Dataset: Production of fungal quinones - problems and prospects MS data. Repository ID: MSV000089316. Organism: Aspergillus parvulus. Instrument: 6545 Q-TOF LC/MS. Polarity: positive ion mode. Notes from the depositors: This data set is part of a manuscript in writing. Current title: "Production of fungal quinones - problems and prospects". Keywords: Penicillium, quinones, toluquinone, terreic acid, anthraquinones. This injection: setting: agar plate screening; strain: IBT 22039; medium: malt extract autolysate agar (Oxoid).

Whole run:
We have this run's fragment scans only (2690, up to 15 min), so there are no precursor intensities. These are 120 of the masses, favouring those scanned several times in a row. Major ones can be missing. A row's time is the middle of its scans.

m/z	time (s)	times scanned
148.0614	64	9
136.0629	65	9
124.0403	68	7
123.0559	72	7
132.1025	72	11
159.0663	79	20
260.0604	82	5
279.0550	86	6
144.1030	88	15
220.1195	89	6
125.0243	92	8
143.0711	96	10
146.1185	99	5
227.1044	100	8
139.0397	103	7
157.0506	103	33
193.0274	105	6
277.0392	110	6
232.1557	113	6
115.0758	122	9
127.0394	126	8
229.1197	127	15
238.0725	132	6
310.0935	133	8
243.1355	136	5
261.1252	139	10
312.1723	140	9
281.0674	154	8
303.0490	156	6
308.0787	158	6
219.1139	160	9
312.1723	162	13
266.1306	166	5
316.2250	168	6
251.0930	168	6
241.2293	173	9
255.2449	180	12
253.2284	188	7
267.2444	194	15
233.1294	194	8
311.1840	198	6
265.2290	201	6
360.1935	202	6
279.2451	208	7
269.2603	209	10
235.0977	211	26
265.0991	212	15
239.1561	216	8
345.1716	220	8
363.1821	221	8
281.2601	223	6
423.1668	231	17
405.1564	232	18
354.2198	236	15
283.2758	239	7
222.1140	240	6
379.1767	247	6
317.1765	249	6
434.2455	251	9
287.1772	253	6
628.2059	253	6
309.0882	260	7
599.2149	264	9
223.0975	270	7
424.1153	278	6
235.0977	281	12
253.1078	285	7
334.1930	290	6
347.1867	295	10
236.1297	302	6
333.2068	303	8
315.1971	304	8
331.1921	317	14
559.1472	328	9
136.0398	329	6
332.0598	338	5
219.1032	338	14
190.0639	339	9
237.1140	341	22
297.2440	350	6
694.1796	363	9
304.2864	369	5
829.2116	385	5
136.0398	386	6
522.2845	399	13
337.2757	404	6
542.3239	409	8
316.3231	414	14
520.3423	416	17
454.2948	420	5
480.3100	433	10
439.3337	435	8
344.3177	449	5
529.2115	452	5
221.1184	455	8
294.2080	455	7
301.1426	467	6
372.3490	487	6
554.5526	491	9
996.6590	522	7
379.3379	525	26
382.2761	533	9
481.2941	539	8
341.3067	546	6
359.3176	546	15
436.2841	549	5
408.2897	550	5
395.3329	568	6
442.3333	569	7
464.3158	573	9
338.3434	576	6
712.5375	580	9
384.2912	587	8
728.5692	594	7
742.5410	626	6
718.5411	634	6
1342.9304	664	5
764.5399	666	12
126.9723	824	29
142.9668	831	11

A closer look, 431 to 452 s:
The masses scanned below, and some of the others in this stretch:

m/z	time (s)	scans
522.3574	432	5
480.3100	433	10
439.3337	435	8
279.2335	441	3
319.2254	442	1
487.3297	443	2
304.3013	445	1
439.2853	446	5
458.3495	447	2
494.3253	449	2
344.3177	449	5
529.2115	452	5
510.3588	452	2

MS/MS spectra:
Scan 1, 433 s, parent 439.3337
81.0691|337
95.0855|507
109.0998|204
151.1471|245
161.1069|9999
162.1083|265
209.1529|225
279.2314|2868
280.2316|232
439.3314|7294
Ion C28H43N2O2+, likely [M+H]+ of C28H42N2O2; structure open. Confidence 0.76.
Annotated peaks: m/z 439.3314 C28H43N2O2+ precursor; m/z 279.2314 C18H31O2+ loss of C10H12N2; m/z 161.1069 C10H13N2+; m/z 95.0855 C7H11+

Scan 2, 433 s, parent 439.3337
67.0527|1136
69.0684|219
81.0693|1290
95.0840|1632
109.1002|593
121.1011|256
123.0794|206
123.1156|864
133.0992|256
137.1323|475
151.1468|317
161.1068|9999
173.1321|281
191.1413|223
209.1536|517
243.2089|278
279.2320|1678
Best ion formula, uncertain: C28H43N2O2+. Confidence 0.50.
Annotated peaks: m/z 209.1536 C13H21O2+; m/z 161.1068 C10H13N2+; m/z 137.1323 C10H17+; m/z 123.1156 C9H15+; m/z 109.1002 C8H13+; m/z 95.0840 C7H11+; m/z 81.0693 C6H9+; m/z 67.0527 C5H7+

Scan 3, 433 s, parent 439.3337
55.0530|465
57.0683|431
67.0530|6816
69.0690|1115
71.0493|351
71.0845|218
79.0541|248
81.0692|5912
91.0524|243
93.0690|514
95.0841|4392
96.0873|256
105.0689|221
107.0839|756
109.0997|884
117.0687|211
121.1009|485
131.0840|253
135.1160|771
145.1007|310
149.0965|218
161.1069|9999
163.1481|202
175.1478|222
Best ion formula, uncertain: C28H43N2O2+. Confidence 0.54.
Annotated peaks: m/z 161.1069 C10H13N2+; m/z 135.1160 C10H15+; m/z 121.1009 C9H13+; m/z 109.0997 C8H13+; m/z 107.0839 C8H11+; m/z 95.0841 C7H11+; m/z 93.0690 C7H9+; m/z 81.0692 C6H9+; m/z 69.0690 C5H9+; m/z 67.0530 C5H7+; m/z 55.0530 C4H7+

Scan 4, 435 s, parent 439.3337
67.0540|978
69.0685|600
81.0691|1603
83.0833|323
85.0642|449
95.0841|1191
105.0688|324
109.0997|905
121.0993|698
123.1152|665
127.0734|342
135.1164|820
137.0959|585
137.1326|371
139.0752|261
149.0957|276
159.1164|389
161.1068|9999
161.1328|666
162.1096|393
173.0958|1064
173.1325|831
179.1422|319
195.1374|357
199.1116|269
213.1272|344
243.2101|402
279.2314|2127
Best ion formula, uncertain: C28H43N2O2+. Confidence 0.50.
Annotated peaks: m/z 279.2314 C18H31O2+ loss of C10H12N2; m/z 243.2101 C18H27+ loss of C10H16N2O2; m/z 173.0958 C12H13O+; m/z 161.1068 C10H13N2+; m/z 137.0959 C9H13O+; m/z 135.1164 C10H15+; m/z 123.1152 C9H15+; m/z 121.0993 C9H13+; m/z 109.0997 C8H13+; m/z 95.0841 C7H11+; m/z 85.0642 C5H9O+; m/z 81.0691 C6H9+; m/z 69.0685 C5H9+; m/z 67.0540 C5H7+

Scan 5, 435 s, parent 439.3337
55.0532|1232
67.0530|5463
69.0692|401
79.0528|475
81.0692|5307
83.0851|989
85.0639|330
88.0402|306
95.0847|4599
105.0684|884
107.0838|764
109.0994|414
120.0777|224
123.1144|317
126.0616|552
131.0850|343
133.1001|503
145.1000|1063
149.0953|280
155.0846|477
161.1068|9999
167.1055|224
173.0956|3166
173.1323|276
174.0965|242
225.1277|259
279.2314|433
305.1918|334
Best ion formula, uncertain: C28H43N2O2+. Confidence 0.54.
Annotated peaks: m/z 279.2314 C18H31O2+ loss of C10H12N2; m/z 173.0956 C12H13O+; m/z 161.1068 C10H13N2+; m/z 155.0846 C12H11+; m/z 145.1000 C11H13+; m/z 133.1001 C10H13+; m/z 109.0994 C8H13+; m/z 107.0838 C8H11+; m/z 105.0684 C8H9+; m/z 95.0847 C7H11+; m/z 83.0851 C6H11+; m/z 81.0692 C6H9+; m/z 79.0528 C6H7+; m/z 69.0692 C5H9+; m/z 67.0530 C5H7+; m/z 55.0532 C4H7+

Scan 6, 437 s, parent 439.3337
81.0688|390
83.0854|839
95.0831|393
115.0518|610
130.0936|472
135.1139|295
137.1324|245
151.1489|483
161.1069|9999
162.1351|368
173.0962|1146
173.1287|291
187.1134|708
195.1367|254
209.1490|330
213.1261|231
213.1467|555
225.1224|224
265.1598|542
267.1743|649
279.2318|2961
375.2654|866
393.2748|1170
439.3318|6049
Ion C28H43N2O2+, likely [M+H]+ of C28H42N2O2; structure open. Confidence 0.71.
Annotated peaks: m/z 439.3318 C28H43N2O2+ precursor; m/z 393.2748 C27H37O2+ loss of CH6N2; m/z 375.2654 C27H35O+; m/z 279.2318 C18H31O2+ loss of C10H12N2; m/z 267.1743 C19H23O+ loss of C9H20N2O; m/z 161.1069 C10H13N2+; m/z 83.0854 C6H11+

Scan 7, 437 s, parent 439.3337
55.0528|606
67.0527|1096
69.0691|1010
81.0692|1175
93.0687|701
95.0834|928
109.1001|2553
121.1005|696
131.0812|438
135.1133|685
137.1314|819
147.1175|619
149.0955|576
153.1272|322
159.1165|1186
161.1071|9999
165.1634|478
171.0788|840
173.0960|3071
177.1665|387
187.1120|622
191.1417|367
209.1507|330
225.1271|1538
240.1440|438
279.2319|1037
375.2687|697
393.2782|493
Ion C28H43N2O2+, likely [M+H]+ of C28H42N2O2; structure open. This scan alone may not settle the call. Confidence 0.71.
Annotated peaks: m/z 393.2782 C27H37O2+ loss of CH6N2; m/z 225.1271 C16H17O+; m/z 173.0960 C12H13O+; m/z 171.0788 C12H11O+; m/z 165.1634 C12H21+; m/z 161.1071 C10H13N2+; m/z 159.1165 C12H15+; m/z 149.0955 C10H13O+; m/z 137.1314 C10H17+; m/z 131.0812 C5H11N2O2+; m/z 121.1005 C9H13+; m/z 109.1001 C8H13+; m/z 93.0687 C7H9+; m/z 81.0692 C6H9+; m/z 69.0691 C5H9+; m/z 55.0528 C4H7+

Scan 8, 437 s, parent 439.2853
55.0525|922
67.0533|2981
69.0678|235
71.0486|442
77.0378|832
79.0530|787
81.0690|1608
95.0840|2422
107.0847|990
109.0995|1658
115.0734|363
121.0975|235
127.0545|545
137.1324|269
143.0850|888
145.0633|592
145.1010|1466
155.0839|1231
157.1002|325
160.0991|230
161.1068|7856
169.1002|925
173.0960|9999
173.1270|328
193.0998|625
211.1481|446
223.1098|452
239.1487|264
Ranked ion formulas (unconfirmed): C21H44O7P+, score 0.55. The first would be C21H43O7P as [M+H]+. If C21H44O7P+: assigned product ions: 211.1481 C16H19+, 193.0998 C15H13+, 173.0960 C12H13O+, 169.1002 C13H13+, 155.0839 C12H11+, 145.1010 C11H13+, 145.0633 C10H9O+, 143.0850 C11H11+, 109.0995 C8H13+, 107.0847 C8H11+, 95.0840 C7H11+, 81.0690 C6H9+, 79.0530 C6H7+, 77.0378 C6H5+, 71.0486 C4H7O+, 67.0533 C5H7+.

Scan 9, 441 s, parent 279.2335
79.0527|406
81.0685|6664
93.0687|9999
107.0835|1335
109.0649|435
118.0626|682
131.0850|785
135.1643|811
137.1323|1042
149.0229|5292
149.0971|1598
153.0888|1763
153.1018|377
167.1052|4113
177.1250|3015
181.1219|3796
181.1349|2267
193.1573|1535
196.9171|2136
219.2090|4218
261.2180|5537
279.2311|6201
Tentatively the lipid FA 18:3 (C18H30O2, [M+H]+). Confidence 0.59.
Annotated peaks: m/z 279.2311 C18H31O2+ precursor; m/z 261.2180 C18H29O+ loss of H2O; m/z 219.2090 C16H27+ loss of C2H4O2; m/z 193.1573 C13H21O+ loss of C5H10O; m/z 181.1219 C11H17O2+ loss of C7H14; m/z 167.1052 C10H15O2+ loss of C8H16; m/z 137.1323 C10H17+ loss of C8H14O2; m/z 131.0850 C10H11+; m/z 109.0649 C7H9O+ loss of C11H22O; m/z 93.0687 C7H9+ loss of C11H22O2; m/z 81.0685 C6H9+ loss of C12H22O2; m/z 79.0527 C6H7+

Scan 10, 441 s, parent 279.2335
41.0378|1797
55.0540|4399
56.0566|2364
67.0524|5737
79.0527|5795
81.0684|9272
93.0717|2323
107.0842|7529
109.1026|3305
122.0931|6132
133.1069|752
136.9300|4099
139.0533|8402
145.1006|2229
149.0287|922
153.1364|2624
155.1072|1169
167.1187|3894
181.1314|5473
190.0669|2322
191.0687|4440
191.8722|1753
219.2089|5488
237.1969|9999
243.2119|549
Ion C18H31O2+, likely [M+H]+ of C18H30O2; structure open. Much of the strong signal is not assigned to this ion.

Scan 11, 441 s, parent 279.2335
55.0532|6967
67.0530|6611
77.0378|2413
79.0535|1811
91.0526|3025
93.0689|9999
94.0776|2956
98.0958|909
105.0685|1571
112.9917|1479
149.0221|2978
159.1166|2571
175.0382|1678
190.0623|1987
Tentatively the lipid FA 18:3 (C18H30O2, [M+H]+). Confidence 0.60.
Annotated peaks: m/z 105.0685 C8H9+ loss of C10H22O2; m/z 93.0689 C7H9+ loss of C11H22O2; m/z 91.0526 C7H7+ loss of C11H24O2; m/z 79.0535 C6H7+; m/z 77.0378 C6H5+; m/z 67.0530 C5H7+; m/z 55.0532 C4H7+

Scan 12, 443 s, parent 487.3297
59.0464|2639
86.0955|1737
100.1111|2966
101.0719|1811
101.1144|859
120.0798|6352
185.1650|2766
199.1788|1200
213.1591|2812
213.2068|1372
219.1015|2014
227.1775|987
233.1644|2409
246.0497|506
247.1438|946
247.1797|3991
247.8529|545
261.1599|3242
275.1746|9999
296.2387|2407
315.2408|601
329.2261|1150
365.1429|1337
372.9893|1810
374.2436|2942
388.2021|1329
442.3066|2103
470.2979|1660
Best ion formula, uncertain: C27H43N4O4+. Confidence 0.78. Likely class: Carboxylic acids and derivatives.
Annotated peaks: m/z 470.2979 C27H40N3O4+ loss of NH3; m/z 329.2261 C25H29+; m/z 315.2408 C20H31N2O+ loss of C7H12N2O3; m/z 275.1746 C16H23N2O2+; m/z 247.1797 C15H23N2O+; m/z 247.1438 C14H19N2O2+; m/z 246.0497 C11H8N3O4+; m/z 233.1644 C14H21N2O+; m/z 227.1775 C17H23+; m/z 219.1015 C13H15O3+; m/z 213.2068 C11H25N4+; m/z 213.1591 C11H21N2O2+; m/z 199.1788 C11H23N2O+; m/z 120.0798 C8H10N+; m/z 100.1111 C6H14N+; m/z 86.0955 C5H12N+

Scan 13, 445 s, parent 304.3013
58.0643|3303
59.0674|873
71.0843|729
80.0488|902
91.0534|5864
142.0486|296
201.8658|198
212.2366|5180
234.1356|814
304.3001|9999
Benzododecinium, CCCCCCCCCCCC[N+](C)(C)Cc1ccccc1 or a close isomer (C21H38N, [M]+). Confidence 0.94.
Annotated peaks: m/z 304.3001 C21H38N+ precursor; m/z 212.2366 C14H30N+ loss of C7H8; m/z 91.0534 C7H7+; m/z 80.0488 C5H6N+; m/z 71.0843 C5H11+; m/z 58.0643 C3H8N+

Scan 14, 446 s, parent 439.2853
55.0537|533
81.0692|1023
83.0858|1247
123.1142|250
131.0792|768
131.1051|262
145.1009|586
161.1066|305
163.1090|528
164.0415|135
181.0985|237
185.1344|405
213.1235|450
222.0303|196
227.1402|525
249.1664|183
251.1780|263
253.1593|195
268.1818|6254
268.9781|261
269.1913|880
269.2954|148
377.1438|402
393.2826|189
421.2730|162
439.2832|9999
By mass alone: 145.1009 C11H13+, 83.0858 C6H11+, 81.0692 C6H9+, 55.0537 C4H7+.

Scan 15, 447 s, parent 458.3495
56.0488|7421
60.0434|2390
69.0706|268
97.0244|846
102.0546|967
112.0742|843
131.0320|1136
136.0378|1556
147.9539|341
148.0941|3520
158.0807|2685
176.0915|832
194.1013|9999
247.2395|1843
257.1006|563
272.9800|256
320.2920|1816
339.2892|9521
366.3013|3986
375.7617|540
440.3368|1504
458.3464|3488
Ion C25H48NO6+, likely [M+H]+ of C25H47NO6; structure open. Confidence 0.81.
Annotated peaks: m/z 458.3464 C25H48NO6+ precursor; m/z 440.3368 C25H46NO5+ loss of H2O; m/z 320.2920 C21H38NO+ loss of C4H10O5; m/z 247.2395 C18H31+; m/z 194.1013 C7H16NO5+; m/z 176.0915 C7H14NO4+; m/z 158.0807 C7H12NO3+; m/z 136.0378 C7H6NO2+; m/z 131.0320 C5H7O4+; m/z 112.0742 C6H10NO+; m/z 102.0546 C4H8NO2+; m/z 60.0434 C2H6NO+; m/z 56.0488 C3H6N+

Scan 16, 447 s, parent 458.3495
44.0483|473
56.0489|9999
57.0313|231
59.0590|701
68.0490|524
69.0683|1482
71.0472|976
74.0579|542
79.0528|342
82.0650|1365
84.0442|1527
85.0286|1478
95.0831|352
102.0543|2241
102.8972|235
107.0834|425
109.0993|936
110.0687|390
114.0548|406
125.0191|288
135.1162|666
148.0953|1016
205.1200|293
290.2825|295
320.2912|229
Composition C25H48NO6+; not identified further. This scan alone may not settle the call. Confidence 0.94.
Annotated peaks: m/z 148.0953 C6H14NO3+; m/z 135.1162 C10H15+; m/z 114.0548 C5H8NO2+; m/z 102.0543 C4H8NO2+; m/z 85.0286 C4H5O2+; m/z 84.0442 C4H6NO+; m/z 82.0650 C5H8N+; m/z 68.0490 C4H6N+; m/z 56.0489 C3H6N+; m/z 44.0483 C2H6N+

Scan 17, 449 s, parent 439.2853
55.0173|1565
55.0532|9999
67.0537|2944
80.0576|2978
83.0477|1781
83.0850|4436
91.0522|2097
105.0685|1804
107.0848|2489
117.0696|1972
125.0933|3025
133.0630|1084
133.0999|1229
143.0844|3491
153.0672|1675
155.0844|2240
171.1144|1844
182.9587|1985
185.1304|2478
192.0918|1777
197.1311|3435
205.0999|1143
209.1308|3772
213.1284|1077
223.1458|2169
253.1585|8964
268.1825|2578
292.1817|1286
By mass alone: 155.0844 C12H11+, 143.0844 C11H11+, 133.0999 C10H13+, 117.0696 C9H9+, 107.0848 C8H11+, 105.0685 C8H9+, 83.0850 C6H11+, 67.0537 C5H7+, 55.0532 C4H7+, 55.0173 C3H3O+. Ranked ion formulas (unconfirmed): C26H40NaO4+, score 0.09.

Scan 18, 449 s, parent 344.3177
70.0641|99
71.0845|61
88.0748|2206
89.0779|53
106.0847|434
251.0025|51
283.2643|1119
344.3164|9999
By mass alone: 106.0847 C4H12NO2+, 88.0748 C4H10NO+.

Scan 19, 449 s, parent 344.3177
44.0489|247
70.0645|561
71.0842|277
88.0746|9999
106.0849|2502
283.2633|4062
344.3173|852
[M+H]+ of C20H41NO3; a weak lead is N,N-bis(2-hydroxyethyl)hexadecanamide, CCCCCCCCCCCCCCCC(=O)N(CCO)CCO or something close to it. Confidence 0.66.
Annotated peaks: m/z 344.3173 C20H42NO3+ precursor; m/z 106.0849 C4H12NO2+; m/z 88.0746 C4H10NO+; m/z 70.0645 C4H8N+

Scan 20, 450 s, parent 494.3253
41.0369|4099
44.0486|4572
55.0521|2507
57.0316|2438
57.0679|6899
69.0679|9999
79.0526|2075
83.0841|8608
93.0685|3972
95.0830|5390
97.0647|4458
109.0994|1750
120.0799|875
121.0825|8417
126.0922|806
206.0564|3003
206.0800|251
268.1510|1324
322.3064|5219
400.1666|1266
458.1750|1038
By mass alone: 120.0799 C8H10N+, 97.0647 C6H9O+, 93.0685 C7H9+, 83.0841 C6H11+, 44.0486 C2H6N+.

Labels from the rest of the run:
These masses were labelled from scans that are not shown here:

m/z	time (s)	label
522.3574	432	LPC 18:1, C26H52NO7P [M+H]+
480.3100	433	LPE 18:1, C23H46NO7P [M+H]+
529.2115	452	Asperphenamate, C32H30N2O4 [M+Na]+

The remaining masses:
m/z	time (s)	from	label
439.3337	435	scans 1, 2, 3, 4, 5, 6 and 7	probably C28H42N2O2 [M+H]+
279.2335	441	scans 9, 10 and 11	tentatively FA 18:3, C18H30O2 [M+H]+
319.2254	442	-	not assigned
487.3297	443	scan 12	tentatively C27H43N4O4+
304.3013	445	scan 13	Benzododecinium or an isomer, C21H38N [M]+, usually a lab contaminant
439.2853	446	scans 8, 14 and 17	not assigned
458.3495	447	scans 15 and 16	probably C25H47NO6 [M+H]+
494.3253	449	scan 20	not assigned
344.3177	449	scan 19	tentatively N,N-bis(2-hydroxyethyl)hexadecanamide or an isomer, C20H41NO3 [M+H]+, usually a lab contaminant
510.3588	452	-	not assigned